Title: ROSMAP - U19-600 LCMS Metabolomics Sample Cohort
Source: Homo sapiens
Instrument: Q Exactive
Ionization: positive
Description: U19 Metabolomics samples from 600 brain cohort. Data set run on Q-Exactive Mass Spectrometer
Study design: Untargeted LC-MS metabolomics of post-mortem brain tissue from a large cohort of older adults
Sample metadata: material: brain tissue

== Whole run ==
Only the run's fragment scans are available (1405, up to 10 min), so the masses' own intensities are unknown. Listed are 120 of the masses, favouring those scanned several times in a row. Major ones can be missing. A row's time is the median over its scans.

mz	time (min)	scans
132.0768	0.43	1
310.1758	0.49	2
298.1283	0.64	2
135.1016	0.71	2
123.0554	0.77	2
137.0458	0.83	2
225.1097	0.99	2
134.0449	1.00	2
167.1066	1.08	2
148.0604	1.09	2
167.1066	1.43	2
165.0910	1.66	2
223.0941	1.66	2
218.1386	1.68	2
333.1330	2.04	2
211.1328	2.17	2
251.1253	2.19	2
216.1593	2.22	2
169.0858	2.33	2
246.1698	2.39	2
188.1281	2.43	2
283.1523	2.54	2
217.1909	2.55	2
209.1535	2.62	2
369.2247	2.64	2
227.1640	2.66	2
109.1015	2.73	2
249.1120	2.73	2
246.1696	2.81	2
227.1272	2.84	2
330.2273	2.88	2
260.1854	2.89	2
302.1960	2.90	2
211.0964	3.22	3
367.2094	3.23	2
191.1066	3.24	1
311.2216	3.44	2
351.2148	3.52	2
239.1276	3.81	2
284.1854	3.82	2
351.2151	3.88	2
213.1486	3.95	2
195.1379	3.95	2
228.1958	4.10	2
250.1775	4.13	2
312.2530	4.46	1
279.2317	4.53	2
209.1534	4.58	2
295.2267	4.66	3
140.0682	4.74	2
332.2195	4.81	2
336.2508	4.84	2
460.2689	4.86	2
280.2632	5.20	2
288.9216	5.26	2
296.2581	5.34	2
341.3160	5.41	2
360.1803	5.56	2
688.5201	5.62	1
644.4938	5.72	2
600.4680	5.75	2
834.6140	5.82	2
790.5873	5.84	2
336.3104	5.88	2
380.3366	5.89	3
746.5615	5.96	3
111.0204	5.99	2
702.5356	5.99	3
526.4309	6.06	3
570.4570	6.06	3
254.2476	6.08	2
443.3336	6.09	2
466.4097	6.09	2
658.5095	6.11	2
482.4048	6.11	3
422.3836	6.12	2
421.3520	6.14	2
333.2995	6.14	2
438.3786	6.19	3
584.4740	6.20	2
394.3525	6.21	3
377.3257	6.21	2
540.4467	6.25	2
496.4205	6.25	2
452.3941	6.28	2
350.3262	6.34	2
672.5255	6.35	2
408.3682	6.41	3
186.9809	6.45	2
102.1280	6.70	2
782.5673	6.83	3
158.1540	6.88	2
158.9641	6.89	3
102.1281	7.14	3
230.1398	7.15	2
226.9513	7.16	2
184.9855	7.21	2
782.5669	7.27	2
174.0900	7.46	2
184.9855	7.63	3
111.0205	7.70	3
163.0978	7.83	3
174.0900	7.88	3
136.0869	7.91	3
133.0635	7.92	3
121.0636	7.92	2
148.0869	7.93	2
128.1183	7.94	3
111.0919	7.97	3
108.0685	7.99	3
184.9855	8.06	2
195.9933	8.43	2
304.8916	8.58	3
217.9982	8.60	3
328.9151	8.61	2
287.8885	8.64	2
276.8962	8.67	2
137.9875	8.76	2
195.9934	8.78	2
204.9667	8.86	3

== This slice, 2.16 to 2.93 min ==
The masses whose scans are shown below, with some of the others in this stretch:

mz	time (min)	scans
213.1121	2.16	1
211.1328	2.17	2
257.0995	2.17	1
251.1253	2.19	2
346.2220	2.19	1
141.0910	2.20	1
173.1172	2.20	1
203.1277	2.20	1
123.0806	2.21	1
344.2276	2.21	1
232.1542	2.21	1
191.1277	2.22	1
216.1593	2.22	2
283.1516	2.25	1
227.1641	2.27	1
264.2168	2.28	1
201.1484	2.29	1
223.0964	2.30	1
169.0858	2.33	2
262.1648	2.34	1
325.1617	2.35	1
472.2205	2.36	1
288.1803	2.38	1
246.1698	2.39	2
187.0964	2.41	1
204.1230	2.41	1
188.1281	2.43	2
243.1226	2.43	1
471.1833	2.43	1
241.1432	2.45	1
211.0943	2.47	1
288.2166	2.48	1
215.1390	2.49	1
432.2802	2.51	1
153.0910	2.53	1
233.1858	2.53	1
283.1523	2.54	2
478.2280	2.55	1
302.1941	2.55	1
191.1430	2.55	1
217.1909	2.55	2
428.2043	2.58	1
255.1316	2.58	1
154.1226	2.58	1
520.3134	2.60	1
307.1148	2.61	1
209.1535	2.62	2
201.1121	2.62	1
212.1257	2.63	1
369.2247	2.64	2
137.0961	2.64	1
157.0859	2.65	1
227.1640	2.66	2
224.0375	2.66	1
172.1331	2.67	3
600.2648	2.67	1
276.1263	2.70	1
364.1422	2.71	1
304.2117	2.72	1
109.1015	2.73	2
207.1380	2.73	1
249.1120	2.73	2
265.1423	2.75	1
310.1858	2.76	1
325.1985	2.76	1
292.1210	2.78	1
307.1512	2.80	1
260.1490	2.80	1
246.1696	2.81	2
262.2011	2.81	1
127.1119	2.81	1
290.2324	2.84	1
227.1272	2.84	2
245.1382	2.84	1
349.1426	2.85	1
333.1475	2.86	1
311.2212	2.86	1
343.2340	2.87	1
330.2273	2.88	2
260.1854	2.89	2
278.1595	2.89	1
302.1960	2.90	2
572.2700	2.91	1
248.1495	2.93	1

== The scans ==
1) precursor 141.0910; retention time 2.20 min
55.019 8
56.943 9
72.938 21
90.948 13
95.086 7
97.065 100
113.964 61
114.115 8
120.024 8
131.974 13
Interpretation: Composition C8H13O2+; not identified further. Much of the strong signal is not assigned to this ion.

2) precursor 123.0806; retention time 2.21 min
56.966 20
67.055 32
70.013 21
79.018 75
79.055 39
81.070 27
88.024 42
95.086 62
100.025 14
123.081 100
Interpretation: C8H11O+; most likely C8H10O as [M+H]+. No structure assigned.
Peak assignments: m/z 67.055 C5H7+ loss of C3H4O | m/z 79.018 C5H3O+ loss of C3H8 | m/z 79.055 C6H7+ loss of C2H4O | m/z 81.070 C6H9+ loss of C2H2O | m/z 95.086 C7H11+ loss of CO | m/z 123.081 precursor

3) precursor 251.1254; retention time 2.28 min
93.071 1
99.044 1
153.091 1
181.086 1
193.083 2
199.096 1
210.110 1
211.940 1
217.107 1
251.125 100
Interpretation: C12H20NaO4+; most likely C12H20O4 as [M+Na]+. No structure assigned.
Peak assignments: m/z 93.071 C7H9+ loss of C5H11NaO4 | m/z 99.044 C5H7O2+ loss of C7H13NaO2 | m/z 153.091 C9H13O2+ loss of C3H7NaO2 | m/z 181.086 C10H13O3+ | m/z 193.083 C9H14NaO3+ loss of C3H6O | m/z 199.096 C10H15O4+ loss of C2H5Na | m/z 251.125 precursor

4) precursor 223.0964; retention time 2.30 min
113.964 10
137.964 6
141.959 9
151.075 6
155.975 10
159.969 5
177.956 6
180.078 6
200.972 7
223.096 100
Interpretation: Tentative composition C12H15O4+. This spectrum alone may not be enough to confirm it.
Peak assignments: m/z 151.075 C9H11O2+ loss of C3H4O2 | m/z 180.078 C10H12O3+• | m/z 223.096 precursor

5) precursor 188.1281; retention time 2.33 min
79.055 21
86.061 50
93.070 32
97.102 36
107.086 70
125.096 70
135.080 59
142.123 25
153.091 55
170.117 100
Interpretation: Tentatively 9-amino-9-oxononanoic acid, NC(=O)CCCCCCCC(=O)O (C9H17NO3, [M+H]+). Likely class: Fatty Acyls.
Candidates for C9H17NO3 [M+H]+, with the chance of each: 9-amino-9-oxononanoic acid, NC(=O)CCCCCCCC(=O)O: 0.50 | 8-amino-7-oxononanoic acid, CC(N)C(=O)CCCCCC(=O)O: 0.07 | 8-amino-2-methyl-8-oxooctanoic acid, CC(CCCCCC(N)=O)C(=O)O: 0.05 | other: 0.38
Peak assignments: m/z 79.055 C6H7+ | m/z 86.061 C4H8NO+ loss of C5H10O2 | m/z 93.070 C7H9+ | m/z 97.102 C7H13+ loss of C2H5NO3 | m/z 107.086 C8H11+ | m/z 125.096 C8H13O+ loss of CH5NO2 | m/z 135.080 C9H11O+ loss of 2 H2O + NH3 | m/z 142.123 C8H16NO+ loss of CH2O2 | m/z 153.091 C9H13O2+ loss of H2O + NH3 | m/z 170.117 C9H16NO2+ loss of H2O

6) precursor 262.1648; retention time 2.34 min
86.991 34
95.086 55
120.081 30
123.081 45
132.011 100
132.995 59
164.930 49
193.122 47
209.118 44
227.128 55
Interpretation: Tentative composition C12H24NO5+.

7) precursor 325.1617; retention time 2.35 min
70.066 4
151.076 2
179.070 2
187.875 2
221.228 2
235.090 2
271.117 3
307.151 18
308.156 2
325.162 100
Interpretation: Losses from the precursor: H2O to 307.151. Low-mass fragments fit 70.066 C4H8N+. Formula: undetermined. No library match.

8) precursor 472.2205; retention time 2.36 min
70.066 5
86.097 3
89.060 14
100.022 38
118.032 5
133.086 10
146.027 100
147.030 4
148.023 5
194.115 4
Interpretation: Low-mass fragments fit 133.086 C6H13O3+, 89.060 C4H9O2+. Candidate ion formulas, none certain: C19H38NO10S+, score 0.21. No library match.

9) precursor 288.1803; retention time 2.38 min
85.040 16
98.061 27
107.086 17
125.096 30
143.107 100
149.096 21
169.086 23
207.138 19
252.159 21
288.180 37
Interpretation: Composition C14H26NO5+; not identified further.
Peak assignments: m/z 98.061 C5H8NO+ loss of C9H18O4 | m/z 107.086 C8H11+ loss of C6H15NO5 | m/z 125.096 C8H13O+ loss of C6H13NO4 | m/z 143.107 C8H15O2+ loss of C6H11NO3 | m/z 149.096 C10H13O+ | m/z 169.086 C9H13O3+ loss of C5H13NO2 | m/z 207.138 C13H19O2+ | m/z 252.159 C14H22NO3+ loss of 2 H2O | m/z 288.180 precursor

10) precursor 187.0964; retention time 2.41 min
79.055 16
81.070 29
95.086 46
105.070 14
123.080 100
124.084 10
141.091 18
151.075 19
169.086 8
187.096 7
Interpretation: Composition C9H15O4+; not identified further.
Peak assignments: m/z 79.055 C6H7+ loss of C3H8O4 | m/z 81.070 C6H9+ loss of C3H6O4 | m/z 95.086 C7H11+ loss of C2H4O4 | m/z 105.070 C8H9+ | m/z 123.080 C8H11O+ loss of CH2O2 + H2O | m/z 141.091 C8H13O2+ loss of CH2O2 | m/z 151.075 C9H11O2+ loss of 2 H2O | m/z 169.086 C9H13O3+ loss of H2O | m/z 187.096 precursor

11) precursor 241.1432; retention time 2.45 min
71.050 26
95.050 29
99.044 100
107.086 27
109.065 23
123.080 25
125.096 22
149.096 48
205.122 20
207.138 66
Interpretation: C13H21O4+; most likely C13H20O4 as [M+H]+. No structure assigned.
Peak assignments: m/z 71.050 C4H7O+ loss of C9H14O3 | m/z 95.050 C6H7O+ loss of C7H14O3 | m/z 99.044 C5H7O2+ loss of C8H14O2 | m/z 107.086 C8H11+ loss of C5H10O4 | m/z 109.065 C7H9O+ loss of C6H12O3 | m/z 123.080 C8H11O+ loss of C5H10O3 | m/z 125.096 C8H13O+ loss of C5H8O3 | m/z 149.096 C10H13O+ loss of C3H8O3 | m/z 205.122 C13H17O2+ loss of 2 H2O

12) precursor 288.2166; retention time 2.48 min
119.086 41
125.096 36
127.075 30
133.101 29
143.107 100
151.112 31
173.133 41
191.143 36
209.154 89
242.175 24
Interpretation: Composition C15H30NO4+; not identified further.
Peak assignments: m/z 119.086 C9H11+ | m/z 125.096 C8H13O+ loss of C7H17NO3 | m/z 127.075 C7H11O2+ loss of C8H19NO2 | m/z 133.101 C10H13+ | m/z 143.107 C8H15O2+ loss of C7H15NO2 | m/z 151.112 C10H15O+ | m/z 173.133 C13H17+ | m/z 191.143 C13H19O+ | m/z 209.154 C13H21O2+ | m/z 242.175 C13H24NO3+ loss of C2H6O

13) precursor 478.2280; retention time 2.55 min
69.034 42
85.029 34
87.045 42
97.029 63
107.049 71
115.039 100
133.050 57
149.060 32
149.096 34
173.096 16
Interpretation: Level 2: C21H32O11 | [M+NH4]+ | CC(CCc1ccc(O)cc1)OC1OC(COC2OCC(O)(CO)C2O)C(O)C(O)C1O A positional isomer or stereoisomer could give the same spectrum.
Peak assignments: m/z 69.034 C4H5O+ | m/z 85.029 C4H5O2+ | m/z 87.045 C4H7O2+ | m/z 97.029 C5H5O2+ | m/z 107.049 C7H7O+ | m/z 115.039 C5H7O3+ | m/z 133.050 C5H9O4+ | m/z 149.060 C9H9O2+ | m/z 149.096 C10H13O+ | m/z 173.096 C12H13O+

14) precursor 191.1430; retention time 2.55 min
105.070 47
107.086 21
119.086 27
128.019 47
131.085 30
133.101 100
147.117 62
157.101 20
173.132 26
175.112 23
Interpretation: Composition C13H19O+; not identified further.
Peak assignments: m/z 105.070 C8H9+ loss of C5H10O | m/z 107.086 C8H11+ loss of C5H8O | m/z 119.086 C9H11+ loss of C4H8O | m/z 131.085 C10H11+ loss of C3H8O | m/z 133.101 C10H13+ loss of C3H6O | m/z 147.117 C11H15+ loss of C2H4O | m/z 157.101 C12H13+ | m/z 173.132 C13H17+ loss of H2O | m/z 175.112 C12H15O+ loss of CH4

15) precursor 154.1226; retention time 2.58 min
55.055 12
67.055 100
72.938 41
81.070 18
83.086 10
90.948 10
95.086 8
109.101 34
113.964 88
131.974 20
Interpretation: Composition C9H16NO+; not identified further.
Peak assignments: m/z 55.055 C4H7+ loss of C5H9NO | m/z 67.055 C5H7+ loss of C4H9NO | m/z 81.070 C6H9+ loss of C3H7NO | m/z 83.086 C6H11+ loss of C3H5NO | m/z 95.086 C7H11+ loss of C2H5NO | m/z 109.101 C8H13+ loss of CH3NO

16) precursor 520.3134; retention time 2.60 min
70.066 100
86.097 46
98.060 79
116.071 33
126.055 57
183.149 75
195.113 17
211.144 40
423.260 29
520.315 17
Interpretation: C26H42N5O6+; most likely C26H41N5O6 as [M+H]+. No structure assigned.
Candidates for C26H41N5O6 [M+H]+, with the chance of each: CC(C)CC(NC(=O)C1CCCN1C(=O)C1CCCN1C(=O)C1CCCN1)C(=O)N1CCCC1C(=O)O (in silico): 0.11 | other: 0.89
Peak assignments: m/z 70.066 C4H8N+ | m/z 86.097 C5H12N+ | m/z 98.060 C5H8NO+ | m/z 116.071 C5H10NO2+ | m/z 126.055 C6H8NO2+ | m/z 183.149 C10H19N2O+ | m/z 195.113 C10H15N2O2+ | m/z 211.144 C11H19N2O2+ | m/z 423.260 C21H35N4O5+ loss of C5H7NO | m/z 520.315 precursor

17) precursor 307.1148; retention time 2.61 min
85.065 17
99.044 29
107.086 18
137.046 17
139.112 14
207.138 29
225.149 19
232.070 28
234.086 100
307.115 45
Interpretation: Tentative composition C14H20NaO6+. Another ion of the same compound would help confirm this.
Peak assignments: m/z 85.065 C5H9O+ | m/z 99.044 C5H7O2+ | m/z 107.086 C8H11+ | m/z 137.046 C4H9O5+ loss of C10H11NaO | m/z 139.112 C9H15O+ loss of C5H5NaO5 | m/z 232.070 C11H13NaO4+• | m/z 234.086 C11H15NaO4+• | m/z 307.115 precursor

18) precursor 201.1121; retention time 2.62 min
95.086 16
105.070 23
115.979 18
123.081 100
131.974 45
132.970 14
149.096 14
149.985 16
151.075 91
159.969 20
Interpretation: C10H17O4+; most likely C10H16O4 as [M+H]+. No structure assigned.
Peak assignments: m/z 95.086 C7H11+ loss of C3H6O4 | m/z 105.070 C8H9+ | m/z 123.081 C8H11O+ loss of C2H6O3 | m/z 151.075 C9H11O2+

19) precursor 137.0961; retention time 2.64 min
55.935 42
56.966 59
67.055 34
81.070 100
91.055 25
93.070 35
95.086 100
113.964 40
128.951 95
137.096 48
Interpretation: C9H13O+; most likely C9H12O as [M+H]+. No structure assigned.
Peak assignments: m/z 67.055 C5H7+ loss of C4H6O | m/z 81.070 C6H9+ loss of C3H4O | m/z 91.055 C7H7+ loss of C2H6O | m/z 93.070 C7H9+ loss of C2H4O | m/z 95.086 C7H11+ loss of C2H2O | m/z 137.096 precursor

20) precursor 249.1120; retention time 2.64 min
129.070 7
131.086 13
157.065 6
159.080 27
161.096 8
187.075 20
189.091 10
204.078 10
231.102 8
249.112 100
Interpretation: Composition C14H17O4+; not identified further.
Peak assignments: m/z 129.070 C10H9+ loss of C4H8O4 | m/z 131.086 C10H11+ loss of C4H6O4 | m/z 157.065 C11H9O+ loss of C3H8O3 | m/z 159.080 C11H11O+ loss of C3H6O3 | m/z 161.096 C11H13O+ loss of C3H4O3 | m/z 187.075 C12H11O2+ loss of C2H6O2 | m/z 189.091 C12H13O2+ loss of C2H4O2 | m/z 204.078 C12H12O3+• | m/z 231.102 C14H15O3+ loss of H2O | m/z 249.112 precursor

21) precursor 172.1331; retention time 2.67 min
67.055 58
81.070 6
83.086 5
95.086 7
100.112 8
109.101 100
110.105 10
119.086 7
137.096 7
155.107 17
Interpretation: C9H18NO2+; most likely C9H14O2 as [M+NH4]+. No structure assigned.
Peak assignments: m/z 67.055 C5H7+ loss of C4H11NO2 | m/z 81.070 C6H9+ loss of C3H9NO2 | m/z 83.086 C6H11+ loss of C3H7NO2 | m/z 95.086 C7H11+ loss of C2H7NO2 | m/z 109.101 C8H13+ loss of CH5NO2 | m/z 119.086 C9H11+ loss of 2 H2O + NH3 | m/z 137.096 C9H13O+ loss of H2O + NH3 | m/z 155.107 C9H15O2+ loss of NH3

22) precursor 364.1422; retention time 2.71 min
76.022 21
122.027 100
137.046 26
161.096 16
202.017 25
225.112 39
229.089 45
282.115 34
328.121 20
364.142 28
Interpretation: C15H26NO7S+; most likely C15H25NO7S as [M+H]+. No structure assigned.
Peak assignments: m/z 76.022 C2H6NS+ | m/z 122.027 C3H8NO2S+ | m/z 161.096 C11H13O+ | m/z 202.017 C7H8NO4S+ loss of C8H18O3 | m/z 225.112 C12H17O4+ loss of C3H9NO3S | m/z 229.089 C11H17O3S+ loss of C4H9NO4 | m/z 282.115 C14H20NO3S+ | m/z 364.142 precursor

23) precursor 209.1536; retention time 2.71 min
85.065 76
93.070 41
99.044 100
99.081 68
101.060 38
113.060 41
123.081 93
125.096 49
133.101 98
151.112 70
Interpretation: Composition C13H21O2+; not identified further.
Peak assignments: m/z 85.065 C5H9O+ loss of C8H12O | m/z 93.070 C7H9+ loss of C6H12O2 | m/z 99.044 C5H7O2+ loss of C8H14 | m/z 99.081 C6H11O+ loss of C7H10O | m/z 101.060 C5H9O2+ loss of C8H12 | m/z 113.060 C6H9O2+ loss of C7H12 | m/z 123.081 C8H11O+ loss of C5H10O | m/z 125.096 C8H13O+ loss of C5H8O | m/z 133.101 C10H13+ loss of C3H8O2 | m/z 151.112 C10H15O+ loss of C3H6O

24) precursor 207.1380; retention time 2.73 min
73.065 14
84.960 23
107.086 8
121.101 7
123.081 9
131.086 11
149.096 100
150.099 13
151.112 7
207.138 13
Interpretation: Composition C13H19O2+; not identified further. Possibly formed in the source.
Peak assignments: m/z 73.065 C4H9O+ loss of C9H10O | m/z 107.086 C8H11+ loss of C5H8O2 | m/z 121.101 C9H13+ loss of C4H6O2 | m/z 123.081 C8H11O+ loss of C5H8O | m/z 131.086 C10H11+ loss of C3H8O2 | m/z 149.096 C10H13O+ loss of C3H6O | m/z 151.112 C10H15O+ loss of C3H4O | m/z 207.138 precursor

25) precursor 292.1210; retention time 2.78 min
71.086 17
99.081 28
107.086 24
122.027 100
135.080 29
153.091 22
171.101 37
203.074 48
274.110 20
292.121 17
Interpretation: C12H22NO5S+; most likely C12H21NO5S as [M+H]+. No structure assigned. Likely class: Carboxylic acids and derivatives.
Peak assignments: m/z 71.086 C5H11+ | m/z 99.081 C6H11O+ loss of C6H11NO4S | m/z 107.086 C8H11+ loss of C4H11NO5S | m/z 122.027 C3H8NO2S+ loss of C9H14O3 | m/z 135.080 C9H11O+ | m/z 153.091 C9H13O2+ loss of C3H9NO3S | m/z 171.101 C9H15O3+ loss of C3H7NO2S | m/z 203.074 C9H15O3S+ loss of C3H7NO2 | m/z 274.110 C12H20NO4S+ loss of H2O | m/z 292.121 precursor

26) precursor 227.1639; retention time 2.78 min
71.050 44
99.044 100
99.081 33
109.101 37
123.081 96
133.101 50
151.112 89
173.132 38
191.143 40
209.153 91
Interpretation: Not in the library, but it fragments like 7-methylidene-10-oxo-4-propan-2-ylundec-5-enoic acid (C=C(C=CC(CCC(=O)O)C(C)C)CCC(C)=O) offset by -26.0157 = -C2H2. So [M+H]+ of C13H22O3. The scaffold is a hypothesis.
Peak assignments: m/z 71.050 C4H7O+ loss of C9H16O2 | m/z 99.044 C5H7O2+ loss of C8H16O | m/z 109.101 C8H13+ loss of C5H10O3 | m/z 123.081 C8H11O+ loss of C5H12O2 | m/z 133.101 C10H13+ | m/z 151.112 C10H15O+ loss of C3H8O2 | m/z 173.132 C13H17+ loss of 3 H2O | m/z 191.143 C13H19O+ loss of 2 H2O | m/z 209.153 C13H21O2+ loss of H2O

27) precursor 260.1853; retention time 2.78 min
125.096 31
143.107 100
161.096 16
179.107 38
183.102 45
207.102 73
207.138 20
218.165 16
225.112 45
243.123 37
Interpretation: C13H26NO4+; most likely C13H22O4 as [M+NH4]+. No structure assigned.
Peak assignments: m/z 125.096 C8H13O+ loss of C5H13NO3 | m/z 143.107 C8H15O2+ loss of C5H11NO2 | m/z 161.096 C11H13O+ | m/z 179.107 C11H15O2+ | m/z 183.102 C10H15O3+ | m/z 207.138 C13H19O2+ loss of 2 H2O + NH3

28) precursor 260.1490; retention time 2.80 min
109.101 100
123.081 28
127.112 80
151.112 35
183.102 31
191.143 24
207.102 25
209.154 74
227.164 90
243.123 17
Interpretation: C12H22NO5+; most likely C12H18O5 as [M+NH4]+. No structure assigned.
Peak assignments: m/z 109.101 C8H13+ loss of C4H9NO5 | m/z 123.081 C8H11O+ loss of C4H11NO4 | m/z 127.112 C8H15O+ loss of C4H7NO4 | m/z 151.112 C10H15O+ loss of C2H7NO4 | m/z 183.102 C10H15O3+ loss of C2H7NO2 | m/z 207.102 C12H15O3+ loss of 2 H2O + NH3 | m/z 243.123 C12H19O5+ loss of NH3

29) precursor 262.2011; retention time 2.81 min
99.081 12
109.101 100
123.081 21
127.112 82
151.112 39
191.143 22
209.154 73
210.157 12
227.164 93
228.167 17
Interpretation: C13H28NO4+; most likely C13H24O4 as [M+NH4]+. No structure assigned.
Candidates for C13H24O4 [M+NH4]+, with the chance of each: CC(=O)CCC(O)C1(C)CCC(C(C)(C)O)O1: 0.11 | other: 0.89
Peak assignments: m/z 99.081 C6H11O+ loss of C7H17NO3 | m/z 109.101 C8H13+ | m/z 123.081 C8H11O+ | m/z 127.112 C8H15O+ loss of C5H13NO3 | m/z 151.112 C10H15O+ | m/z 191.143 C13H19O+ | m/z 209.154 C13H21O2+ loss of 2 H2O + NH3 | m/z 227.164 C13H23O3+ loss of H2O + NH3

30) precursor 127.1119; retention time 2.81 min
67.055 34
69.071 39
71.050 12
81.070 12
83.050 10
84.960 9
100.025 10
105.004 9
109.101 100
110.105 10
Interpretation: Composition C8H15O+; not identified further.
Candidates for C8H14O [M+H]+, with the chance of each: sulcatone, CC(=O)CCC=C(C)C: 0.32 | 5-Octen-2-one, CCC=CCCC(C)=O: 0.05 | 5-Methyl-5-hepten-2-one, CC=C(C)CCC(C)=O: 0.05 | other: 0.58
Peak assignments: m/z 67.055 C5H7+ loss of C3H8O | m/z 69.071 C5H9+ loss of C3H6O | m/z 71.050 C4H7O+ loss of C4H8 | m/z 81.070 C6H9+ loss of C2H6O | m/z 83.050 C5H7O+ loss of C3H8 | m/z 109.101 C8H13+ loss of H2O

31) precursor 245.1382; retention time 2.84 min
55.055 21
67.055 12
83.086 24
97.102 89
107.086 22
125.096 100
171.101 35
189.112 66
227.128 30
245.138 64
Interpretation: Composition C12H21O5+; not identified further.
Peak assignments: m/z 55.055 C4H7+ loss of C8H14O5 | m/z 67.055 C5H7+ loss of C7H14O5 | m/z 83.086 C6H11+ loss of C6H10O5 | m/z 97.102 C7H13+ loss of C5H8O5 | m/z 107.086 C8H11+ loss of C4H10O5 | m/z 125.096 C8H13O+ loss of C4H8O4 | m/z 171.101 C9H15O3+ loss of C3H6O2 | m/z 189.112 C9H17O4+ loss of C3H4O | m/z 227.128 C12H19O4+ loss of H2O | m/z 245.138 precursor

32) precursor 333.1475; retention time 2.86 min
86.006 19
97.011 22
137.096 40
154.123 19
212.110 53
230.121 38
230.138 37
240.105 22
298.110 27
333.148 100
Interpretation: C14H25N2O5S+; most likely C14H24N2O5S as [M+H]+. No structure assigned.
Candidates for C14H24N2O5S [M+H]+, with the chance of each: O=C(O)CCCCCCCC1NC(C(=O)NCC(=O)O)CS1 (in silico): 0.17 | other: 0.83
Peak assignments: m/z 86.006 C3H4NS+ | m/z 97.011 C5H5S+ | m/z 137.096 C9H13O+ loss of C5H12N2O4S | m/z 154.123 C9H16NO+ loss of C5H9NO4S | m/z 212.110 C11H18NOS+ loss of C3H7NO4 | m/z 230.121 C11H20NO2S+ loss of C3H5NO3 | m/z 230.138 C11H20NO4+ loss of C3H5NOS | m/z 240.105 C12H18NO2S+ loss of C2H7NO3 | m/z 298.110 C14H20NO4S+ loss of H2O + NH3 | m/z 333.148 precursor

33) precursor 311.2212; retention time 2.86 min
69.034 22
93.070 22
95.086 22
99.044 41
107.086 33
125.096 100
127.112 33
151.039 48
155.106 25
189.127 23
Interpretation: Composition C18H31O4+; not identified further.
Peak assignments: m/z 69.034 C4H5O+ | m/z 93.070 C7H9+ | m/z 95.086 C7H11+ | m/z 99.044 C5H7O2+ | m/z 107.086 C8H11+ | m/z 125.096 C8H13O+ loss of C10H18O3 | m/z 127.112 C8H15O+ loss of C10H16O3 | m/z 151.039 C8H7O3+ | m/z 155.106 C9H15O2+ loss of C9H16O2

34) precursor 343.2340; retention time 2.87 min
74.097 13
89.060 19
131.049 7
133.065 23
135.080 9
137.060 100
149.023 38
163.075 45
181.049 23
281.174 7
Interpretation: Low-mass fragments fit 135.080 C9H11O+, 131.049 C9H7O+, 89.060 C4H9O2+. Formula: undetermined. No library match.

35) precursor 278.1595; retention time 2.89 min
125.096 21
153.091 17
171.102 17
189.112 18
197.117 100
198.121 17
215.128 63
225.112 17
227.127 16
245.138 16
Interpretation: C12H24NO6+; most likely C12H20O6 as [M+NH4]+. No structure assigned.
Candidates for C12H20O6 [M+NH4]+, with the chance of each: O=C(O)CCCCCCCC(=O)CC(O)C(=O)O (in silico): 0.14 | 8-[(2S,4S)-2,4-dihydroxy-3-oxooxolan-2-yl]octanoic acid, O=C(O)CCCCCCCC1(O)OCC(O)C1=O: 0.09 | other: 0.77
Peak assignments: m/z 125.096 C8H13O+ loss of C4H11NO5 | m/z 153.091 C9H13O2+ | m/z 171.102 C9H15O3+ loss of C3H9NO3 | m/z 189.112 C9H17O4+ loss of C3H7NO2 | m/z 197.117 C11H17O3+ | m/z 215.128 C11H19O4+ loss of CH5NO2 | m/z 225.112 C12H17O4+ loss of 2 H2O + NH3

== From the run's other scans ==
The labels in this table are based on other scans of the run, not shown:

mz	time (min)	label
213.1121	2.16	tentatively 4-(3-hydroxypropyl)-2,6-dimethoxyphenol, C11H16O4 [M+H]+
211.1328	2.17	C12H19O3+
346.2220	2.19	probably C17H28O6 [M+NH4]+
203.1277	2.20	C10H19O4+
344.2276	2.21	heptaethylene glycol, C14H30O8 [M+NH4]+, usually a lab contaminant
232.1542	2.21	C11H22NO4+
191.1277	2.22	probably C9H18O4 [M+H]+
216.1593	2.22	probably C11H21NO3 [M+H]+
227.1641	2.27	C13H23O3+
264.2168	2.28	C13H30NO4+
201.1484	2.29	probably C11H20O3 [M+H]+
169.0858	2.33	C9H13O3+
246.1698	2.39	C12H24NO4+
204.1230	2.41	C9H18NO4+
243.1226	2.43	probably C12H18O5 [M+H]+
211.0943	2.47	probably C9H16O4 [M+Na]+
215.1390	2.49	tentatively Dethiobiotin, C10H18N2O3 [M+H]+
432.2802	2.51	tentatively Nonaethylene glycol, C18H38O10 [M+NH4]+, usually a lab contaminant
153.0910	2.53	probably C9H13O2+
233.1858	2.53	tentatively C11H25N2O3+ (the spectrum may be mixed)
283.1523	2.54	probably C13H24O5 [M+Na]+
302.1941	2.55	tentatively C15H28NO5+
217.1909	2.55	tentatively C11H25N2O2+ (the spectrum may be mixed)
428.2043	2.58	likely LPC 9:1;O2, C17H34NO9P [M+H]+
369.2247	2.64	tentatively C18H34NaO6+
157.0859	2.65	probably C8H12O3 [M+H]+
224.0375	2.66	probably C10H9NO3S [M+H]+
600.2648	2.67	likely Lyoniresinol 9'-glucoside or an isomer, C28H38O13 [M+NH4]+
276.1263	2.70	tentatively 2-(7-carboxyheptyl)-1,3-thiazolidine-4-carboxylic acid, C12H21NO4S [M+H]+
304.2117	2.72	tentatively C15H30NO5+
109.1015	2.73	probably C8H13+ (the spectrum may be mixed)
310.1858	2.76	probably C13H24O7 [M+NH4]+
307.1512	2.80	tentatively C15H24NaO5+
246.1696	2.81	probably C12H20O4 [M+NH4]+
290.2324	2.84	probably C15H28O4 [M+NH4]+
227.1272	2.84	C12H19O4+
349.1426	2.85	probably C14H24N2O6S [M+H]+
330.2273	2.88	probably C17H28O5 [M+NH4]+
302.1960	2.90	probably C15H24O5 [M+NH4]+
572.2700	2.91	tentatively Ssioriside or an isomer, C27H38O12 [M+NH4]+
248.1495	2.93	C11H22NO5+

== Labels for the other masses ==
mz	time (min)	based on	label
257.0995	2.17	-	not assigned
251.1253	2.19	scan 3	probably C12H20O4 [M+Na]+
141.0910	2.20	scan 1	probably C8H13O2+ (the spectrum may be mixed)
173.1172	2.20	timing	probably [M+H-H2O]+ of the molecule that gives 191.1277 (C9H18O4)
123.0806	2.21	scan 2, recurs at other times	probably C8H10O [M+H]+ (perhaps background, or a peak's tail)
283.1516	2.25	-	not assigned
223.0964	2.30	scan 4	tentatively C12H15O4+
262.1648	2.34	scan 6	tentatively C12H24NO5+
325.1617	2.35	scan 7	not assigned
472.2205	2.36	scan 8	not assigned
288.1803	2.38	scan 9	C14H26NO5+
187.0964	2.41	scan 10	C9H15O4+
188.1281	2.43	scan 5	tentatively 9-amino-9-oxononanoic acid, C9H17NO3 [M+H]+
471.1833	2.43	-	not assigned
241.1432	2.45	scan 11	probably C13H20O4 [M+H]+
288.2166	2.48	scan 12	C15H30NO4+
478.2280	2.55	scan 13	putatively CC(CCc1ccc(O)cc1)OC1OC(COC2OCC(O)(CO)C2O)C(O)C(O)C1O or an isomer, C21H32O11 [M+NH4]+
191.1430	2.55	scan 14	C13H19O+
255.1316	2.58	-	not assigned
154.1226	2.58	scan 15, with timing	probably [M+NH4]+ of the molecule that gives 137.0961 (C9H12O)
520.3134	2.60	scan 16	probably C26H41N5O6 [M+H]+
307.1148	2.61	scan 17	tentatively C14H20NaO6+
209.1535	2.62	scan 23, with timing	probably [M+H-H2O]+ of the molecule that gives 227.1640 (C13H22O3)
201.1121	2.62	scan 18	probably C10H16O4 [M+H]+
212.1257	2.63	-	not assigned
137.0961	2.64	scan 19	probably C9H12O [M+H]+
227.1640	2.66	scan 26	probably C13H22O3 [M+H]+
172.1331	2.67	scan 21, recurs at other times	probably C9H14O2 [M+NH4]+ (perhaps background, or a peak's tail)
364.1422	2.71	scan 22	probably C15H25NO7S [M+H]+
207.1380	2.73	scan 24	C13H19O2+
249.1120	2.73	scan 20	C14H17O4+
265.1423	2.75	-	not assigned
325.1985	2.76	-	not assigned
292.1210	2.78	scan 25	probably C12H21NO5S [M+H]+
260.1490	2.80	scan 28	probably C12H18O5 [M+NH4]+
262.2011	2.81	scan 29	probably C13H24O4 [M+NH4]+
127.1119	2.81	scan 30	C8H15O+
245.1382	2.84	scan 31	C12H21O5+
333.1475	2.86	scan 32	probably C14H24N2O5S [M+H]+
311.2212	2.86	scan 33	C18H31O4+
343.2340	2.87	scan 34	not assigned
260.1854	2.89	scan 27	probably C13H22O4 [M+NH4]+
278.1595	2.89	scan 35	probably C12H20O6 [M+NH4]+

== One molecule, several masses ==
- At 2.22 min, 2 masses probably come from one molecule, C9H18O4: 191.1277 [M+H]+ and 173.1172 [M+H-H2O]+.
- At 2.64 min, 2 masses probably come from one molecule, C9H12O: 137.0961 [M+H]+ and 154.1226 [M+NH4]+.
- At 2.66 min, 2 masses probably come from one molecule, C13H22O3: 227.1640 [M+H]+ and 209.1535 [M+H-H2O]+.